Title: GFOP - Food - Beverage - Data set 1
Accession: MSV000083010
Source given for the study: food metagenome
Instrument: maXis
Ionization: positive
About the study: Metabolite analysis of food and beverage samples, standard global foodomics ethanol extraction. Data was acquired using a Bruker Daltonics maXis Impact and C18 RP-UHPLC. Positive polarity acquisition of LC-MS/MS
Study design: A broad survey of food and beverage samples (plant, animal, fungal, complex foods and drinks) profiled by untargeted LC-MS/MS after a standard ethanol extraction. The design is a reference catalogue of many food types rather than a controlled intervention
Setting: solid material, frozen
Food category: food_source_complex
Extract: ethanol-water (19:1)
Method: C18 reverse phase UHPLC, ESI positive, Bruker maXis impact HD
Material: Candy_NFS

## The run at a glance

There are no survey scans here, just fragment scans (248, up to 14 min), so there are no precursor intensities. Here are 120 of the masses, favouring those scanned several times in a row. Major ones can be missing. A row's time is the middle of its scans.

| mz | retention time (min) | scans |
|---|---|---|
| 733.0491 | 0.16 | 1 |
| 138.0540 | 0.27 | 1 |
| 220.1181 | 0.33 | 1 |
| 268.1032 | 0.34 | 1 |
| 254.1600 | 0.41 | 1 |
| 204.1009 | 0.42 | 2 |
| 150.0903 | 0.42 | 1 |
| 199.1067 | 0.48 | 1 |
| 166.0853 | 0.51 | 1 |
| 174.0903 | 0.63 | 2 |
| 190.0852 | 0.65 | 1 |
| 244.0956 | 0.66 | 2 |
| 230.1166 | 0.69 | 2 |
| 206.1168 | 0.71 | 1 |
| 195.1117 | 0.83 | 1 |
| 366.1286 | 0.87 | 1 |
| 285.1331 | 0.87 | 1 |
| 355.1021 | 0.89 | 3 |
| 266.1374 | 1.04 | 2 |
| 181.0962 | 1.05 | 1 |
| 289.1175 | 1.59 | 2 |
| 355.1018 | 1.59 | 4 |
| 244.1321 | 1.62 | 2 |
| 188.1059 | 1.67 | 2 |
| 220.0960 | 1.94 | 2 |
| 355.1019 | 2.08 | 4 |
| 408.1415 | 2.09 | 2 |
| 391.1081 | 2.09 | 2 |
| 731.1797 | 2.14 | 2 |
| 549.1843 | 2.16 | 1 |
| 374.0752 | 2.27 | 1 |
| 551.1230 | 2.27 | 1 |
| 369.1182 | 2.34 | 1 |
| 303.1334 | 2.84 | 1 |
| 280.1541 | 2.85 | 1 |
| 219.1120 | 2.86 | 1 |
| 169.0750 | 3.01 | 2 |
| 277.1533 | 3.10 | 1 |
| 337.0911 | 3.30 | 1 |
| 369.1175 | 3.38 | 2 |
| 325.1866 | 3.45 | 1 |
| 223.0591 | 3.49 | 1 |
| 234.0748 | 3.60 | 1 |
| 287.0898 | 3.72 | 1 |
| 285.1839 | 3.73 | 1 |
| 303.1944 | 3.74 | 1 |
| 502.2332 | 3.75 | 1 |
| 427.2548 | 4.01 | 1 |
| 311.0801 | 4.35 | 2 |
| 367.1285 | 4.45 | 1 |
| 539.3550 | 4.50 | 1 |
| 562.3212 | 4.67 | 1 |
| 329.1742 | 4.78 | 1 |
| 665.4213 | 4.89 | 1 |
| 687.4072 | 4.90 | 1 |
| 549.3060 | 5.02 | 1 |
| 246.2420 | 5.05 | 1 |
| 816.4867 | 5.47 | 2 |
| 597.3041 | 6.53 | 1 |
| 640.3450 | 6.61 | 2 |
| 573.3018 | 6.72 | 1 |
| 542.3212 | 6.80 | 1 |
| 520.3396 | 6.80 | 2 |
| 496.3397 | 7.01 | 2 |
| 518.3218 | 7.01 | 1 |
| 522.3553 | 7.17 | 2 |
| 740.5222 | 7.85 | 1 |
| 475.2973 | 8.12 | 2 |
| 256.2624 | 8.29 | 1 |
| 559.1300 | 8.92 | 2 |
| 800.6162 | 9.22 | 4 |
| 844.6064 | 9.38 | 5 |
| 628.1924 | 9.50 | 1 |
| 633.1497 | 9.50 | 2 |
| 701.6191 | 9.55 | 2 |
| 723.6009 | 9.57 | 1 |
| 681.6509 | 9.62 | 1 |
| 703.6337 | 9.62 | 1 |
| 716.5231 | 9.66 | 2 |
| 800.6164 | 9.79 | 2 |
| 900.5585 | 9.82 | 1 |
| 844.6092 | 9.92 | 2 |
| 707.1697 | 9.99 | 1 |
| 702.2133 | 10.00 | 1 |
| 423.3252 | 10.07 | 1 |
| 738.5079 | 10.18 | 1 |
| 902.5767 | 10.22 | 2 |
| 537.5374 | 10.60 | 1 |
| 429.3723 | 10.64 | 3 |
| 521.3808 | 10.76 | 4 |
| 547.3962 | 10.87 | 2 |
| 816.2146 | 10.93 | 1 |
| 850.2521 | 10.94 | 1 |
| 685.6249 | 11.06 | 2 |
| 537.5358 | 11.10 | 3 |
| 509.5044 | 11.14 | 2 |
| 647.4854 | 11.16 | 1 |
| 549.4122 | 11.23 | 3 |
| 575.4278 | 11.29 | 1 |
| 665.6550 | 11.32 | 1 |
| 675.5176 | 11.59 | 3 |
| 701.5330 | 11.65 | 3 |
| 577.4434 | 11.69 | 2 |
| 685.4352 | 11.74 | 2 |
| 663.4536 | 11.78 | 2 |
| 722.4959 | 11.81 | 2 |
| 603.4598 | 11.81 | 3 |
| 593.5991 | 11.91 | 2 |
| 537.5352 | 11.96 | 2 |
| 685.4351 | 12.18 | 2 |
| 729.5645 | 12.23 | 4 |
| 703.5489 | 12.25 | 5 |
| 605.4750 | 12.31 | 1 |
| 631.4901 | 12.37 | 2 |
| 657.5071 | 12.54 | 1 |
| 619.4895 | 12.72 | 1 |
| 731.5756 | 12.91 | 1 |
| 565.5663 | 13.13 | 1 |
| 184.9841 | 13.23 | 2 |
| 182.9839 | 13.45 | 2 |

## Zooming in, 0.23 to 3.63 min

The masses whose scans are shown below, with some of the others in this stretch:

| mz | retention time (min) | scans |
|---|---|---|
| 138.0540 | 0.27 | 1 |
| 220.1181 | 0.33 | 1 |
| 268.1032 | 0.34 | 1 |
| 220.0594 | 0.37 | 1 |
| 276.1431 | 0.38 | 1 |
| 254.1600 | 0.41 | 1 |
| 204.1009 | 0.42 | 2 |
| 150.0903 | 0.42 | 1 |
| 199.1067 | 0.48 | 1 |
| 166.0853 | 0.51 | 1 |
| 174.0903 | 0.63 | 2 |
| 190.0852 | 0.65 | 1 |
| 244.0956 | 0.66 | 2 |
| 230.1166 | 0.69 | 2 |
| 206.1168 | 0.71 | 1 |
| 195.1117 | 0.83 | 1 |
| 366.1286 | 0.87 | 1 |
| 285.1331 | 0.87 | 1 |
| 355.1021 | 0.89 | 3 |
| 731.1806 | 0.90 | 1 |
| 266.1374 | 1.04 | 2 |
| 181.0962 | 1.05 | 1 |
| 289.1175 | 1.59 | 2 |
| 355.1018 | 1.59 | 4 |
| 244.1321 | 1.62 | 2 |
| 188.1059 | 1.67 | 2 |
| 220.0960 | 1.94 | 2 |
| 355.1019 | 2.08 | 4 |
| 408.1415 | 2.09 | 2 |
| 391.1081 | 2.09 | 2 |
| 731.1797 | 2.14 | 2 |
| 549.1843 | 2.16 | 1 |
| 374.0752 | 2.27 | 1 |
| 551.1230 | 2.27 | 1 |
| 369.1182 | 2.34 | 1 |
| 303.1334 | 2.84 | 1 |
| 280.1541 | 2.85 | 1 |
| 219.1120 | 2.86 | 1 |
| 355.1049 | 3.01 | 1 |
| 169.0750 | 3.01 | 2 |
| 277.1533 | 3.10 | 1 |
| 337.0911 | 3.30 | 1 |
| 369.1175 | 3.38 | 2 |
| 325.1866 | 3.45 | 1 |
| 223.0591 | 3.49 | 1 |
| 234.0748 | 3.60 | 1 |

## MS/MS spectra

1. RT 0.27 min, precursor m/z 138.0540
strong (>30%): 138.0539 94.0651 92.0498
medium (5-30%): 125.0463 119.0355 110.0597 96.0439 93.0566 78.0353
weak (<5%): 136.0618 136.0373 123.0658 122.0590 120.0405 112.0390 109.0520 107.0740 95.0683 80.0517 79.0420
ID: Ion formula C7H8NO2+; adduct and structure open. Confidence 1.00. Class: Pyridines and derivatives.
Peak formulas, by exact mass:
- m/z 138.0539 C7H8NO2+ precursor
- m/z 112.0390 C5H6NO2+
- m/z 110.0597 C6H8NO+
- m/z 96.0439 C5H6NO+
- m/z 94.0651 C6H8N+
- m/z 92.0498 C6H6N+

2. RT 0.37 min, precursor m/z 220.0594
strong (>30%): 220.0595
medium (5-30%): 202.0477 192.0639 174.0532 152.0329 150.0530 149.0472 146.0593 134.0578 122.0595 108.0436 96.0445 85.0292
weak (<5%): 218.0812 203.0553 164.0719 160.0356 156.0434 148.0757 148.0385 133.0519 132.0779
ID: C11H10NO4+; most likely C11H9NO4 as [M+H]+. No structure assigned. Confidence 0.75.
Peak formulas, by exact mass:
- m/z 220.0595 C11H10NO4+ precursor
- m/z 202.0477 C11H8NO3+
- m/z 192.0639 C10H10NO3+
- m/z 174.0532 C10H8NO2+
- m/z 156.0434 C10H6NO+
- m/z 152.0329 C7H6NO3+
- m/z 150.0530 C8H8NO2+
- m/z 148.0757 C9H10NO+
- m/z 148.0385 C8H6NO2+
- m/z 146.0593 C9H8NO+
- m/z 122.0595 C7H8NO+
- m/z 108.0436 C6H6NO+
- m/z 96.0445 C5H6NO+
- m/z 85.0292 C4H5O2+

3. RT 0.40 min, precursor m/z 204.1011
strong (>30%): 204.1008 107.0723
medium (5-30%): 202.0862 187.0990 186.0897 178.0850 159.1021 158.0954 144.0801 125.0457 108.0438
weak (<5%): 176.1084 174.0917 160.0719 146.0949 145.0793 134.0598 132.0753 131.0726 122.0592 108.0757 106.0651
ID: Ion formula C12H14NO2+; adduct and structure open. Confidence 0.99.
Possible structures for C12H13NO2 [M+H]+ (probability):
- Cc1ccc(Cc2ccc(CO)o2)cn1 (in silico), p=0.11
- not listed, p=0.89
Peak formulas, by exact mass:
- m/z 204.1008 C12H14NO2+ precursor
- m/z 186.0897 C12H12NO+
- m/z 178.0850 C10H12NO2+
- m/z 174.0917 C11H12NO+
- m/z 158.0954 C11H12N+
- m/z 146.0949 C10H12N+
- m/z 144.0801 C10H10N+
- m/z 134.0598 C8H8NO+
- m/z 122.0592 C7H8NO+
- m/z 108.0438 C6H6NO+
- m/z 106.0651 C7H8N+

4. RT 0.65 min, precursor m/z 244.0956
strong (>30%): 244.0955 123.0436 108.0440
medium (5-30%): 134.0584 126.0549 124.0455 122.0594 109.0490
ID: C14H14NO3+; most likely C14H13NO3 as [M+H]+. No structure assigned. Confidence 0.82.
Peak formulas, by exact mass:
- m/z 244.0955 C14H14NO3+ precursor
- m/z 134.0584 C8H8NO+
- m/z 126.0549 C6H8NO2+
- m/z 123.0436 C7H7O2+
- m/z 122.0594 C7H8NO+
- m/z 108.0440 C6H6NO+

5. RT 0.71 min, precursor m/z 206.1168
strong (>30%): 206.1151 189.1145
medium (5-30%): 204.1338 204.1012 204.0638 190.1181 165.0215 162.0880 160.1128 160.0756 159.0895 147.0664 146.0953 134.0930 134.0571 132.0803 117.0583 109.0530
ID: C12H16NO2+; most likely C12H15NO2 as [M+H]+. No structure assigned. Confidence 0.80.
Peak formulas, by exact mass:
- m/z 206.1151 C12H16NO2+ precursor
- m/z 160.1128 C11H14N+
- m/z 160.0756 C10H10NO+
- m/z 146.0953 C10H12N+
- m/z 132.0803 C9H10N+

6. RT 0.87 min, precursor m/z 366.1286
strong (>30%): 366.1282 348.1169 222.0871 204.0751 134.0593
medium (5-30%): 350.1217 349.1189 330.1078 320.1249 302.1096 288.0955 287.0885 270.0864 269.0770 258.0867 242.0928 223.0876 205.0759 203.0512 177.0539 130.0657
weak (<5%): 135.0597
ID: Ion formula C16H20N3O7+; adduct and structure open. Confidence 0.91.
Peak formulas, by exact mass:
- m/z 366.1282 C16H20N3O7+ precursor
- m/z 348.1169 C16H18N3O6+
- m/z 330.1078 C16H16N3O5+
- m/z 320.1249 C15H18N3O5+
- m/z 288.0955 C14H14N3O4+
- m/z 270.0864 C14H12N3O3+
- m/z 269.0770 C11H13N2O6+
- m/z 258.0867 C13H12N3O3+
- m/z 222.0871 C10H12N3O3+
- m/z 204.0751 C10H10N3O2+
- m/z 177.0539 C10H9O3+
- m/z 134.0593 C8H8NO+
- m/z 130.0657 C9H8N+

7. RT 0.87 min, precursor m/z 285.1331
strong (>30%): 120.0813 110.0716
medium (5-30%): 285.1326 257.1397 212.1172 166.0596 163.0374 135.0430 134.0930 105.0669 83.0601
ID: [M+H]+ of C15H16N4O2; a weak lead is CYCLO(-HIS-PHE), O=C1NC(Cc2cnc[nH]2)C(=O)NC1Cc1ccccc1 or something close to it. Confidence 0.70. Class: Carboxylic acids and derivatives.
Peak formulas, by exact mass:
- m/z 285.1326 C15H17N4O2+ precursor
- m/z 257.1397 C14H17N4O+
- m/z 212.1172 C13H14N3+
- m/z 166.0596 C7H8N3O2+
- m/z 135.0430 C8H7O2+
- m/z 120.0813 C8H10N+
- m/z 110.0716 C5H8N3+
- m/z 83.0601 C4H7N2+

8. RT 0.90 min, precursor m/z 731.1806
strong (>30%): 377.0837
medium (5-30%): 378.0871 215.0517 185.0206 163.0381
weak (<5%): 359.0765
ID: Ion formula C32H36NaO18+; adduct and structure open. Confidence 1.00. Class: Organooxygen compounds.
Peak formulas, by exact mass:
- m/z 215.0517 C7H12NaO6+
- m/z 185.0206 C9H6NaO3+
- m/z 163.0381 C9H7O3+

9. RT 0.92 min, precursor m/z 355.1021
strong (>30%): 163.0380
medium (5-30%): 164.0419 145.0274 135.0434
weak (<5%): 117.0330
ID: Level 2: Chlorogenic Acid | C16H18O9 | [M+H]+ | O=C(C=Cc1ccc(O)c(O)c1)OC1CC(O)(C(=O)O)CC(O)C1O The spectrum does not separate it from Cryptochlorogenic acid (O=C(C=Cc1ccc(O)c(O)c1)OC1C(O)CC(O)(C(=O)O)CC1O). (Organic oxygen compounds > Organooxygen compounds).
Peak formulas, by exact mass:
- m/z 163.0380 C9H7O3+
- m/z 145.0274 C9H5O2+
- m/z 135.0434 C8H7O2+
- m/z 117.0330 C8H5O+

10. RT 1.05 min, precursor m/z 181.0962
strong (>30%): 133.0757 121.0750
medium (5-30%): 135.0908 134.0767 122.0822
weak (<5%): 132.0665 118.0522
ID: Ion formula C9H13N2O2+; adduct and structure open. Confidence 1.00.
Peak formulas, by exact mass:
- m/z 135.0908 C8H11N2+
- m/z 133.0757 C8H9N2+
- m/z 121.0750 C7H9N2+

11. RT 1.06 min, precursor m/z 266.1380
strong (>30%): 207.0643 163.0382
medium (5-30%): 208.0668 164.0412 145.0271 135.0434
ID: Caffeoylcholine, C14H20NO4, [M]+, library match (level 2). SMILES C[N+](C)(C)CCOC(=O)C=Cc1ccc(O)c(O)c1.
Peak formulas, by exact mass:
- m/z 207.0643 C11H11O4+ from *CCOC(=O)C=Cc1ccc(O)c(O)c1
- m/z 163.0382 C9H7O3+ caffeoyl acylium
- m/z 145.0271 C9H5O2+
- m/z 135.0434 C8H7O2+ from *C=Cc1ccc(O)c(O)c1

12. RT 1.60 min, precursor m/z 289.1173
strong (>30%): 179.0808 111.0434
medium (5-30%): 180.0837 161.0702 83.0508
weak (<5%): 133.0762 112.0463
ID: Tentative composition C15H17N2O4+. Confidence 0.55.
Peak formulas, by exact mass:
- m/z 179.0808 C9H11N2O2+
- m/z 161.0702 C9H9N2O+
- m/z 133.0762 C8H9N2+
- m/z 111.0434 C6H7O2+

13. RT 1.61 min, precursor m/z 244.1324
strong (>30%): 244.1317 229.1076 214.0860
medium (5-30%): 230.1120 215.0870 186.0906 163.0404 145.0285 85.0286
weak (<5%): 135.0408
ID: C15H18NO2+; most likely C15H17NO2 as [M+H]+. No structure assigned. Confidence 0.90.
Possible structures for C15H17NO2 [M+H]+ (probability):
- 5,8-dimethoxy-1,2,3,4-tetrahydroacridine, COc1ccc(OC)c2nc3c(cc12)CCCC3, p=0.13
- not listed, p=0.87
Peak formulas, by exact mass:
- m/z 244.1317 C15H18NO2+ precursor
- m/z 214.0860 C13H12NO2+
- m/z 186.0906 C12H12NO+
- m/z 145.0285 C9H5O2+
- m/z 85.0286 C4H5O2+

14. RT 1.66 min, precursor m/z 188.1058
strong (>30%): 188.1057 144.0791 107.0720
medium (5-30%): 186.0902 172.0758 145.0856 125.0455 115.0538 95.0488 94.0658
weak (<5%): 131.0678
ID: Ion formula C12H14NO+; adduct and structure open. Confidence 0.95. Class: Pyridines and derivatives.
Peak formulas, by exact mass:
- m/z 188.1057 C12H14NO+ precursor
- m/z 172.0758 C11H10NO+
- m/z 144.0791 C10H10N+
- m/z 115.0538 C9H7+
- m/z 95.0488 C6H7O+
- m/z 94.0658 C6H8N+

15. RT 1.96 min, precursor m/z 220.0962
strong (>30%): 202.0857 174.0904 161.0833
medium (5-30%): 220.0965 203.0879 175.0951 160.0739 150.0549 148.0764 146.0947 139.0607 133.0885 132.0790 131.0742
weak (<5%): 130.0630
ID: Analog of 1-Methylindole-3-carboxylic acid (Cn1cc(C(=O)O)c2ccccc21); mass difference +44.0262, +C2H4O. Formula C12H13NO3, [M+H]+. The scaffold is a hypothesis.
Peak formulas, by exact mass:
- m/z 220.0965 C12H14NO3+ precursor
- m/z 202.0857 C12H12NO2+
- m/z 174.0904 C11H12NO+
- m/z 160.0739 C10H10NO+
- m/z 132.0790 C9H10N+

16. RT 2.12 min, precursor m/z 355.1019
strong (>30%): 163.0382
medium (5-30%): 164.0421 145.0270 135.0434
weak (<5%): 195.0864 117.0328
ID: Level 2: Chlorogenic Acid | C16H18O9 | [M+H]+ | O=C(C=Cc1ccc(O)c(O)c1)OC1CC(O)(C(=O)O)CC(O)C1O Ambiguous: Cryptochlorogenic acid (O=C(C=Cc1ccc(O)c(O)c1)OC1C(O)CC(O)(C(=O)O)CC1O) fits too.
Peak formulas, by exact mass:
- m/z 163.0382 C9H7O3+
- m/z 145.0270 C9H5O2+
- m/z 135.0434 C8H7O2+
- m/z 117.0328 C8H5O+

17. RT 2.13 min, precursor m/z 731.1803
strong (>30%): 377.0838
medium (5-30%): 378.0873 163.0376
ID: Comes out with scan 16, and the two masses fit one molecule, C16H18O9, as [M+H]+ there and [2M+Na]+ here. The ion is then C32H36NaO18+.
Peak formulas, by exact mass:
- m/z 163.0376 C9H7O3+

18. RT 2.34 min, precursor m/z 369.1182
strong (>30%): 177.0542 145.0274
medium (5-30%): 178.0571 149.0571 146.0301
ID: Putatively 4-Feruloylquinic acid (C17H20O9, [M+H]+): COc1cc(C=CC(=O)OC2C(O)CC(O)(C(=O)O)CC2O)ccc1O Alternative with the same formula: Methyl chlorogenate (COC(=O)C1(O)CC(O)C(O)C(OC(=O)C=Cc2ccc(O)c(O)c2)C1). Belongs to Organic oxygen compounds > Organooxygen compounds.
Peak formulas, by exact mass:
- m/z 177.0542 C10H9O3+
- m/z 145.0274 C9H5O2+

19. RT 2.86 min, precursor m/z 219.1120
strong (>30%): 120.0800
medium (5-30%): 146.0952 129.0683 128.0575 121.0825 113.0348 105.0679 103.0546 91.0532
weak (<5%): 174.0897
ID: C12H15N2O2+; most likely C12H14N2O2 as [M+H]+. No structure assigned. Confidence 0.99. Class: Carboxylic acids and derivatives.
Possible structures for C12H14N2O2 [M+H]+ (probability):
- Cyclo(L-Phe-Ala), CC1NC(=O)C(Cc2ccccc2)NC1=O, p=0.45
- not listed, p=0.55
Peak formulas, by exact mass:
- m/z 174.0897 C11H12NO+
- m/z 146.0952 C10H12N+
- m/z 129.0683 C10H9+
- m/z 120.0800 C8H10N+
- m/z 113.0348 C4H5N2O2+
- m/z 103.0546 C8H7+
- m/z 91.0532 C7H7+

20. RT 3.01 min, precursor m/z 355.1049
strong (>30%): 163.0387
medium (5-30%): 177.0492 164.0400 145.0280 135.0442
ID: Likely Chlorogenic Acid, O=C(C=Cc1ccc(O)c(O)c1)OC1CC(O)(C(=O)O)CC(O)C1O (C16H18O9, [M+H]+). Confidence 0.87. Class: Cinnamic acids and derivatives.
Possible structures for C16H18O9 [M+H]+ (probability):
- Chlorogenic Acid, O=C(C=Cc1ccc(O)c(O)c1)OC1CC(O)(C(=O)O)CC(O)C1O, p=0.87
- Cryptochlorogenic acid, O=C(C=Cc1ccc(O)c(O)c1)OC1C(O)CC(O)(C(=O)O)CC1O, p=0.04
- not listed, p=0.09
Peak formulas, by exact mass:
- m/z 163.0387 C9H7O3+ caffeoyl acylium
- m/z 145.0280 C9H5O2+
- m/z 135.0442 C8H7O2+ from *C=Cc1ccc(O)c(O)c1

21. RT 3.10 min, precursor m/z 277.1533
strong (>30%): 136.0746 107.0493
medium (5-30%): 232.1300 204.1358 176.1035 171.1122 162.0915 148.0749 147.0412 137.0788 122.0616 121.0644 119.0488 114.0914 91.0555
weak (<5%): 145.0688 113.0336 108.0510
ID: Level 3: C15H20N2O3 | [M+H]+ | Cyclo(Tyr-Leu) or isomer | CC(C)CC1NC(=O)C(Cc2ccc(O)cc2)NC1=O. (Organic acids and derivatives > Carboxylic acids and derivatives).
Peak formulas, by exact mass:
- m/z 204.1358 C13H18NO+
- m/z 171.1122 C8H15N2O2+
- m/z 148.0749 C9H10NO+
- m/z 136.0746 C8H10NO+
- m/z 121.0644 C8H9O+
- m/z 119.0488 C8H7O+
- m/z 114.0914 C6H12NO+
- m/z 113.0336 C4H5N2O2+
- m/z 107.0493 C7H7O+

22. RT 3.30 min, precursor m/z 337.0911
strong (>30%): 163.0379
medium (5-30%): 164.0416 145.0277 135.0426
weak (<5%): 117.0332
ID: C16H17O8+; most likely C16H16O8 as [M+H]+. No structure assigned. Confidence 0.81. Class: Cinnamic acids and derivatives.
Possible structures for C16H16O8 [M+H]+ (probability):
- Dactylifric acid, O=C(C=Cc1ccc(O)c(O)c1)OC1C=C(C(=O)O)CC(O)C1O, p=0.14
- 3-Caffeoylquinic acid lactone, O=C(C=Cc1ccc(O)c(O)c1)OC1CC2(O)CC(OC2=O)C1O, p=0.09
- 4-o-caffeoylshikimic acid, O=C(C=Cc1ccc(O)c(O)c1)OC1C(O)C=C(C(=O)O)CC1O, p=0.07
- O=C(C=Cc1ccc(O)c(O)c1)OC12CC(O)C(O)C(C1)OC2=O, p=0.05
- not listed, p=0.65
Peak formulas, by exact mass:
- m/z 163.0379 C9H7O3+
- m/z 145.0277 C9H5O2+
- m/z 135.0426 C8H7O2+
- m/z 117.0332 C8H5O+

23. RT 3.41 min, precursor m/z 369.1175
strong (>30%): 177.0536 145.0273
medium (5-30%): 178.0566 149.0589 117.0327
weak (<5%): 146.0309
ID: [M+H]+ of C17H20O9: 3-O-Feruloylquinic acid, COc1cc(C=CC(=O)OC2CC(O)(C(=O)O)CC(O)C2O)ccc1O, or an isomer much like it. Confidence 0.96.
Possible structures for C17H20O9 [M+H]+ (probability):
- 3-O-Feruloylquinic acid, COc1cc(C=CC(=O)OC2CC(O)(C(=O)O)CC(O)C2O)ccc1O, p=0.37
- COc1ccc(C=CC(=O)OC2CC(O)(C(=O)O)CC(O)C2O)cc1O, p=0.08
- 4-Feruloylquinic acid, COc1cc(C=CC(=O)OC2C(O)CC(O)(C(=O)O)CC2O)ccc1O, p=0.04
- not listed, p=0.51
Peak formulas, by exact mass:
- m/z 177.0536 C10H9O3+
- m/z 149.0589 C9H9O2+
- m/z 145.0273 C9H5O2+
- m/z 117.0327 C8H5O+

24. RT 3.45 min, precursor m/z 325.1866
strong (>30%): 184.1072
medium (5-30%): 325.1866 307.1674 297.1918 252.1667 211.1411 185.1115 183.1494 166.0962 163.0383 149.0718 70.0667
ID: C15H25N4O4+; most likely C15H24N4O4 as [M+H]+. No structure assigned. Confidence 0.80. Class: Carboxylic acids and derivatives.
Peak formulas, by exact mass:
- m/z 325.1866 C15H25N4O4+ precursor
- m/z 297.1918 C14H25N4O3+
- m/z 184.1072 C8H14N3O2+
- m/z 183.1494 C10H19N2O+
- m/z 166.0962 C8H12N3O+
- m/z 163.0383 C9H7O3+

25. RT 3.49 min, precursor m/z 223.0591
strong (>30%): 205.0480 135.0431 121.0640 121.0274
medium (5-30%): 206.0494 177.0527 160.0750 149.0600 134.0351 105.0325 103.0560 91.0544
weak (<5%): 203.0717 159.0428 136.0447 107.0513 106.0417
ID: C11H11O5+; most likely C11H10O5 as [M+H]+. No structure assigned. Confidence 0.98.
Peak formulas, by exact mass:
- m/z 205.0480 C11H9O4+
- m/z 177.0527 C10H9O3+
- m/z 159.0428 C10H7O2+
- m/z 149.0600 C9H9O2+
- m/z 135.0431 C8H7O2+
- m/z 121.0640 C8H9O+
- m/z 121.0274 C7H5O2+
- m/z 105.0325 C7H5O+
- m/z 91.0544 C7H7+

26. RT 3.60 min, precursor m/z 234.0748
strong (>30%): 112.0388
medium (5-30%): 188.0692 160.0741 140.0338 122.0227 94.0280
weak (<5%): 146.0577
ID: C12H12NO4+; most likely C12H11NO4 as [M+H]+. No structure assigned. Confidence 0.89.
Peak formulas, by exact mass:
- m/z 188.0692 C11H10NO2+
- m/z 160.0741 C10H10NO+
- m/z 140.0338 C6H6NO3+
- m/z 122.0227 C6H4NO2+
- m/z 112.0388 C5H6NO2+
- m/z 94.0280 C5H4NO+

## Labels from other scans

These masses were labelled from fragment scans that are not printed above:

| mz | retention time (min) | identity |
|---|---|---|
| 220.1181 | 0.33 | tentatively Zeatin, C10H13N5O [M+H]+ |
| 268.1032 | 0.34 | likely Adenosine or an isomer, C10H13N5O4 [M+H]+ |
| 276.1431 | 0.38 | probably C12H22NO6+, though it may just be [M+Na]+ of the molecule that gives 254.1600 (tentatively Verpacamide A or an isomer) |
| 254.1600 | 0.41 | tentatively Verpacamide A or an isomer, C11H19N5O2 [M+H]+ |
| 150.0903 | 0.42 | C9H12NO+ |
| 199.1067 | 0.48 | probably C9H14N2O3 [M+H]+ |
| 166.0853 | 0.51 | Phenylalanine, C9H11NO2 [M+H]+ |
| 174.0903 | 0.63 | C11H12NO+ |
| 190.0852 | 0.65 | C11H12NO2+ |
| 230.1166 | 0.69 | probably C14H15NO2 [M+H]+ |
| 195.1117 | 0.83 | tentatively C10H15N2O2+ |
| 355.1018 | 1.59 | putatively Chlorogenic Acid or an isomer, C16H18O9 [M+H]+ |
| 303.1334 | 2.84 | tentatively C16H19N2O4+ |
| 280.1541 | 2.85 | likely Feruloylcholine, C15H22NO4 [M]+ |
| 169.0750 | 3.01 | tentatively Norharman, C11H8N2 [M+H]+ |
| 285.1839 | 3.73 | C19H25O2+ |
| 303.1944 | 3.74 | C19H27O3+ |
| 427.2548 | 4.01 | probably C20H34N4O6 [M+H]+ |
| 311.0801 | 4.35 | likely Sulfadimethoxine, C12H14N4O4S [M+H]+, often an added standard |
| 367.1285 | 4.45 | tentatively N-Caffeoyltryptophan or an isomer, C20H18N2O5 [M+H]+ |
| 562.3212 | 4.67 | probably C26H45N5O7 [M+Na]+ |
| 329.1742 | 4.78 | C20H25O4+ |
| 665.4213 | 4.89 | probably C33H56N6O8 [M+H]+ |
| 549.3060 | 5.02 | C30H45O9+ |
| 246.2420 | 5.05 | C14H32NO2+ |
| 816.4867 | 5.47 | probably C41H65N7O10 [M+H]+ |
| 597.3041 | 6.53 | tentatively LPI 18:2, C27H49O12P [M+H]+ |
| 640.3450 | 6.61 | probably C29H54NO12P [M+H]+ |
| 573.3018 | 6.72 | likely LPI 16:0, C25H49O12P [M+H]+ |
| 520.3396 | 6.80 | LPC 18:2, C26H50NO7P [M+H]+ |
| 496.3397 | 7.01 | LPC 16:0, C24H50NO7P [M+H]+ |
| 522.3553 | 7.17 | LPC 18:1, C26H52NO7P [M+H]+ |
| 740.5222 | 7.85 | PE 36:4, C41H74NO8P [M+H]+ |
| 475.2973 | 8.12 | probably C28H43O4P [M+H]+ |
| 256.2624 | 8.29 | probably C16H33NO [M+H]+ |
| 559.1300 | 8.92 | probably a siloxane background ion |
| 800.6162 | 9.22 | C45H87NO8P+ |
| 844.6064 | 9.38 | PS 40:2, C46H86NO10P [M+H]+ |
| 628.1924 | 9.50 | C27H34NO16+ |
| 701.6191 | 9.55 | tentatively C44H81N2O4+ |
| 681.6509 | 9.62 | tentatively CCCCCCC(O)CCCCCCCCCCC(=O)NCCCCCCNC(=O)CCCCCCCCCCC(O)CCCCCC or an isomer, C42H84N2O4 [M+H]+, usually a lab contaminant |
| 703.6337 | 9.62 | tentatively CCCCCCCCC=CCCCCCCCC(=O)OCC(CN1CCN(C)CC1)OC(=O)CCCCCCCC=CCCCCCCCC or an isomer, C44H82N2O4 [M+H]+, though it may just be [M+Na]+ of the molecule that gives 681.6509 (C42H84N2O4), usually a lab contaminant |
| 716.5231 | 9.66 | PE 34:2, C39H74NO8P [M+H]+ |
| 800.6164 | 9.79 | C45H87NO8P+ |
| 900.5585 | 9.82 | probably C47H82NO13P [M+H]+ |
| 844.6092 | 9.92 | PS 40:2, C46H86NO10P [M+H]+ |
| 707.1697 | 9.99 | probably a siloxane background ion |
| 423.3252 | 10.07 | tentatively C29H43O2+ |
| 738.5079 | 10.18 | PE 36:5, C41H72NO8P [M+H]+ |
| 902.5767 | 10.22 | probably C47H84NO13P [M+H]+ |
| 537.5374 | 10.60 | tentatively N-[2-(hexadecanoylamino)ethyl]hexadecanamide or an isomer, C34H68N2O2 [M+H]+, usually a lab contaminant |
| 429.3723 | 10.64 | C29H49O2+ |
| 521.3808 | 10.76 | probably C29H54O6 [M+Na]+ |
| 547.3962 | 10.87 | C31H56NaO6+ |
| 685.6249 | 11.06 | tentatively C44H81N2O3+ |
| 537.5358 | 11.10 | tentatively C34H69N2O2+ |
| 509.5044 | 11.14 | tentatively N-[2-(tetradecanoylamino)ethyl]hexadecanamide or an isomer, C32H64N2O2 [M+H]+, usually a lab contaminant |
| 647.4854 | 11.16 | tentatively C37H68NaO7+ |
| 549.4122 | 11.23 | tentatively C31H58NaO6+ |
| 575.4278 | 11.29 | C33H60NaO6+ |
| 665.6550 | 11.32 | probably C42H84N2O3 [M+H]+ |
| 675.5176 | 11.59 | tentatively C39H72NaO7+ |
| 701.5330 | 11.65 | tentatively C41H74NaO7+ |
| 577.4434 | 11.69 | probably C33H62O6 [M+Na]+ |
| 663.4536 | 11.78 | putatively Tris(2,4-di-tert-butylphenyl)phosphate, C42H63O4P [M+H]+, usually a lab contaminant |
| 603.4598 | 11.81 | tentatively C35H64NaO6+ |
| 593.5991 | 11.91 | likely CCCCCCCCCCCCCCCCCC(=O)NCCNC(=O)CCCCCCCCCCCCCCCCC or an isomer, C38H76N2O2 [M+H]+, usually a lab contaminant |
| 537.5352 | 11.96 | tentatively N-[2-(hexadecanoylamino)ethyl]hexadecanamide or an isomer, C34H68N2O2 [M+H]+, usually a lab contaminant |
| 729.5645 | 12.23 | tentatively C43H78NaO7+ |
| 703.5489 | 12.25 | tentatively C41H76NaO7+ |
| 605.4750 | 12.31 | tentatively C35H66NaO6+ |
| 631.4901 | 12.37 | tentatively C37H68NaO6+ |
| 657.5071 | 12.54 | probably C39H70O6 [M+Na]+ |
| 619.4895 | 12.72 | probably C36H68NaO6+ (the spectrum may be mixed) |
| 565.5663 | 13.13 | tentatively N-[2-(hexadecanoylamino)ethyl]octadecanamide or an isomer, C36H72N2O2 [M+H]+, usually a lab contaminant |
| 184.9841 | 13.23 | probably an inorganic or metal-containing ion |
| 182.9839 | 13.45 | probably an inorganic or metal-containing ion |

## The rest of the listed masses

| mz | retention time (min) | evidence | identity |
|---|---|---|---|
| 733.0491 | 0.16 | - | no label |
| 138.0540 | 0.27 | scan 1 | C7H8NO2+ |
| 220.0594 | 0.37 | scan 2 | probably C11H9NO4 [M+H]+ |
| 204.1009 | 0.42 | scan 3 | C12H14NO2+ |
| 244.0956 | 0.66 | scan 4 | probably C14H13NO3 [M+H]+ |
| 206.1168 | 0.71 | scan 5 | probably C12H15NO2 [M+H]+ |
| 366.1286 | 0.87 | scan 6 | C16H20N3O7+ |
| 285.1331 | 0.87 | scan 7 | tentatively CYCLO(-HIS-PHE) or an isomer, C15H16N4O2 [M+H]+ |
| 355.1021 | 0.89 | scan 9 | putatively Chlorogenic Acid or an isomer, C16H18O9 [M+H]+ |
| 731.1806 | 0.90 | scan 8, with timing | probably [2M+Na]+ of the molecule that gives 355.1021 (putatively Chlorogenic Acid or an isomer) |
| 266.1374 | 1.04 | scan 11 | putatively Caffeoylcholine, C14H20NO4 [M]+ |
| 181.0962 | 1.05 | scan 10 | C9H13N2O2+ |
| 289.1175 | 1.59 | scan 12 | tentatively C15H17N2O4+ |
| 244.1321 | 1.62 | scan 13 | probably C15H17NO2 [M+H]+ |
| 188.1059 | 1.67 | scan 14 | C12H14NO+ |
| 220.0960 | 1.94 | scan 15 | probably C12H13NO3 [M+H]+ |
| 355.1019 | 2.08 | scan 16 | putatively Chlorogenic Acid or an isomer, C16H18O9 [M+H]+ |
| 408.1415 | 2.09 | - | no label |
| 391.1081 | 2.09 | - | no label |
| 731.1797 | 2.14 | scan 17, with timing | probably [2M+Na]+ of the molecule that gives 355.1019 (putatively Chlorogenic Acid or an isomer) |
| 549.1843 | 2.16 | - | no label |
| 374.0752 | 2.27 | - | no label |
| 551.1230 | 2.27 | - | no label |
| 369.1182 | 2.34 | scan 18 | putatively 4-Feruloylquinic acid or an isomer, C17H20O9 [M+H]+ |
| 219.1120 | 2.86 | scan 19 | probably C12H14N2O2 [M+H]+ |
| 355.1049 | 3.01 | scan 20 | likely Chlorogenic Acid, C16H18O9 [M+H]+ |
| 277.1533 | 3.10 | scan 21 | tentatively Cyclo(Tyr-Leu) or an isomer, C15H20N2O3 [M+H]+ |
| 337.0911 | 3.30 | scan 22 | probably C16H16O8 [M+H]+ |
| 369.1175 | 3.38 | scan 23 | 3-O-Feruloylquinic acid or an isomer, C17H20O9 [M+H]+ |
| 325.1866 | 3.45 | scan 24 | probably C15H24N4O4 [M+H]+ |
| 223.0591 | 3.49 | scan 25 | probably C11H10O5 [M+H]+ |
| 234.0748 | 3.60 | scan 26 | probably C12H11NO4 [M+H]+ |
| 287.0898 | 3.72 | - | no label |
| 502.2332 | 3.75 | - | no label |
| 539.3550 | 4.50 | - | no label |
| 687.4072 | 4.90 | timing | probably [M+Na]+ of the molecule that gives 665.4213 (C33H56N6O8) |
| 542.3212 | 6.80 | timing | probably [M+Na]+ of the molecule that gives 520.3396 (LPC 18:2) |
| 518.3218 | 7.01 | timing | probably [M+Na]+ of the molecule that gives 496.3397 (LPC 16:0) |
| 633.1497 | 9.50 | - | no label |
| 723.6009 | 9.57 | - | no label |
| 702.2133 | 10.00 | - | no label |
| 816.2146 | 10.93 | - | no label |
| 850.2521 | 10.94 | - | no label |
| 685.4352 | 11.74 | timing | probably [M+Na]+ of the molecule that gives 663.4536 (putatively Tris(2,4-di-tert-butylphenyl)phosphate), usually a lab contaminant |
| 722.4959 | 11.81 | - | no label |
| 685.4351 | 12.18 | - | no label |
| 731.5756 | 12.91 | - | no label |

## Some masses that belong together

- At 0.89 min, 2 masses probably come from one molecule, putatively Chlorogenic Acid or an isomer (C16H18O9): 355.1021 [M+H]+ and 731.1806 [2M+Na]+.
- At 2.08 min, 2 masses probably come from one molecule, putatively Chlorogenic Acid or an isomer (C16H18O9): 355.1019 [M+H]+ and 731.1797 [2M+Na]+.
- At 4.89 min, 2 masses probably come from one molecule, C33H56N6O8: 665.4213 [M+H]+ and 687.4072 [M+Na]+.
- At 6.80 min, 2 masses probably come from one molecule, LPC 18:2 (C26H50NO7P): 520.3396 [M+H]+ and 542.3212 [M+Na]+.
- At 7.01 min, 2 masses probably come from one molecule, LPC 16:0 (C24H50NO7P): 496.3397 [M+H]+ and 518.3218 [M+Na]+.
- At 11.78 min, 2 masses probably come from one molecule, putatively Tris(2,4-di-tert-butylphenyl)phosphate (C42H63O4P), usually a lab contaminant: 663.4536 [M+H]+ and 685.4352 [M+Na]+.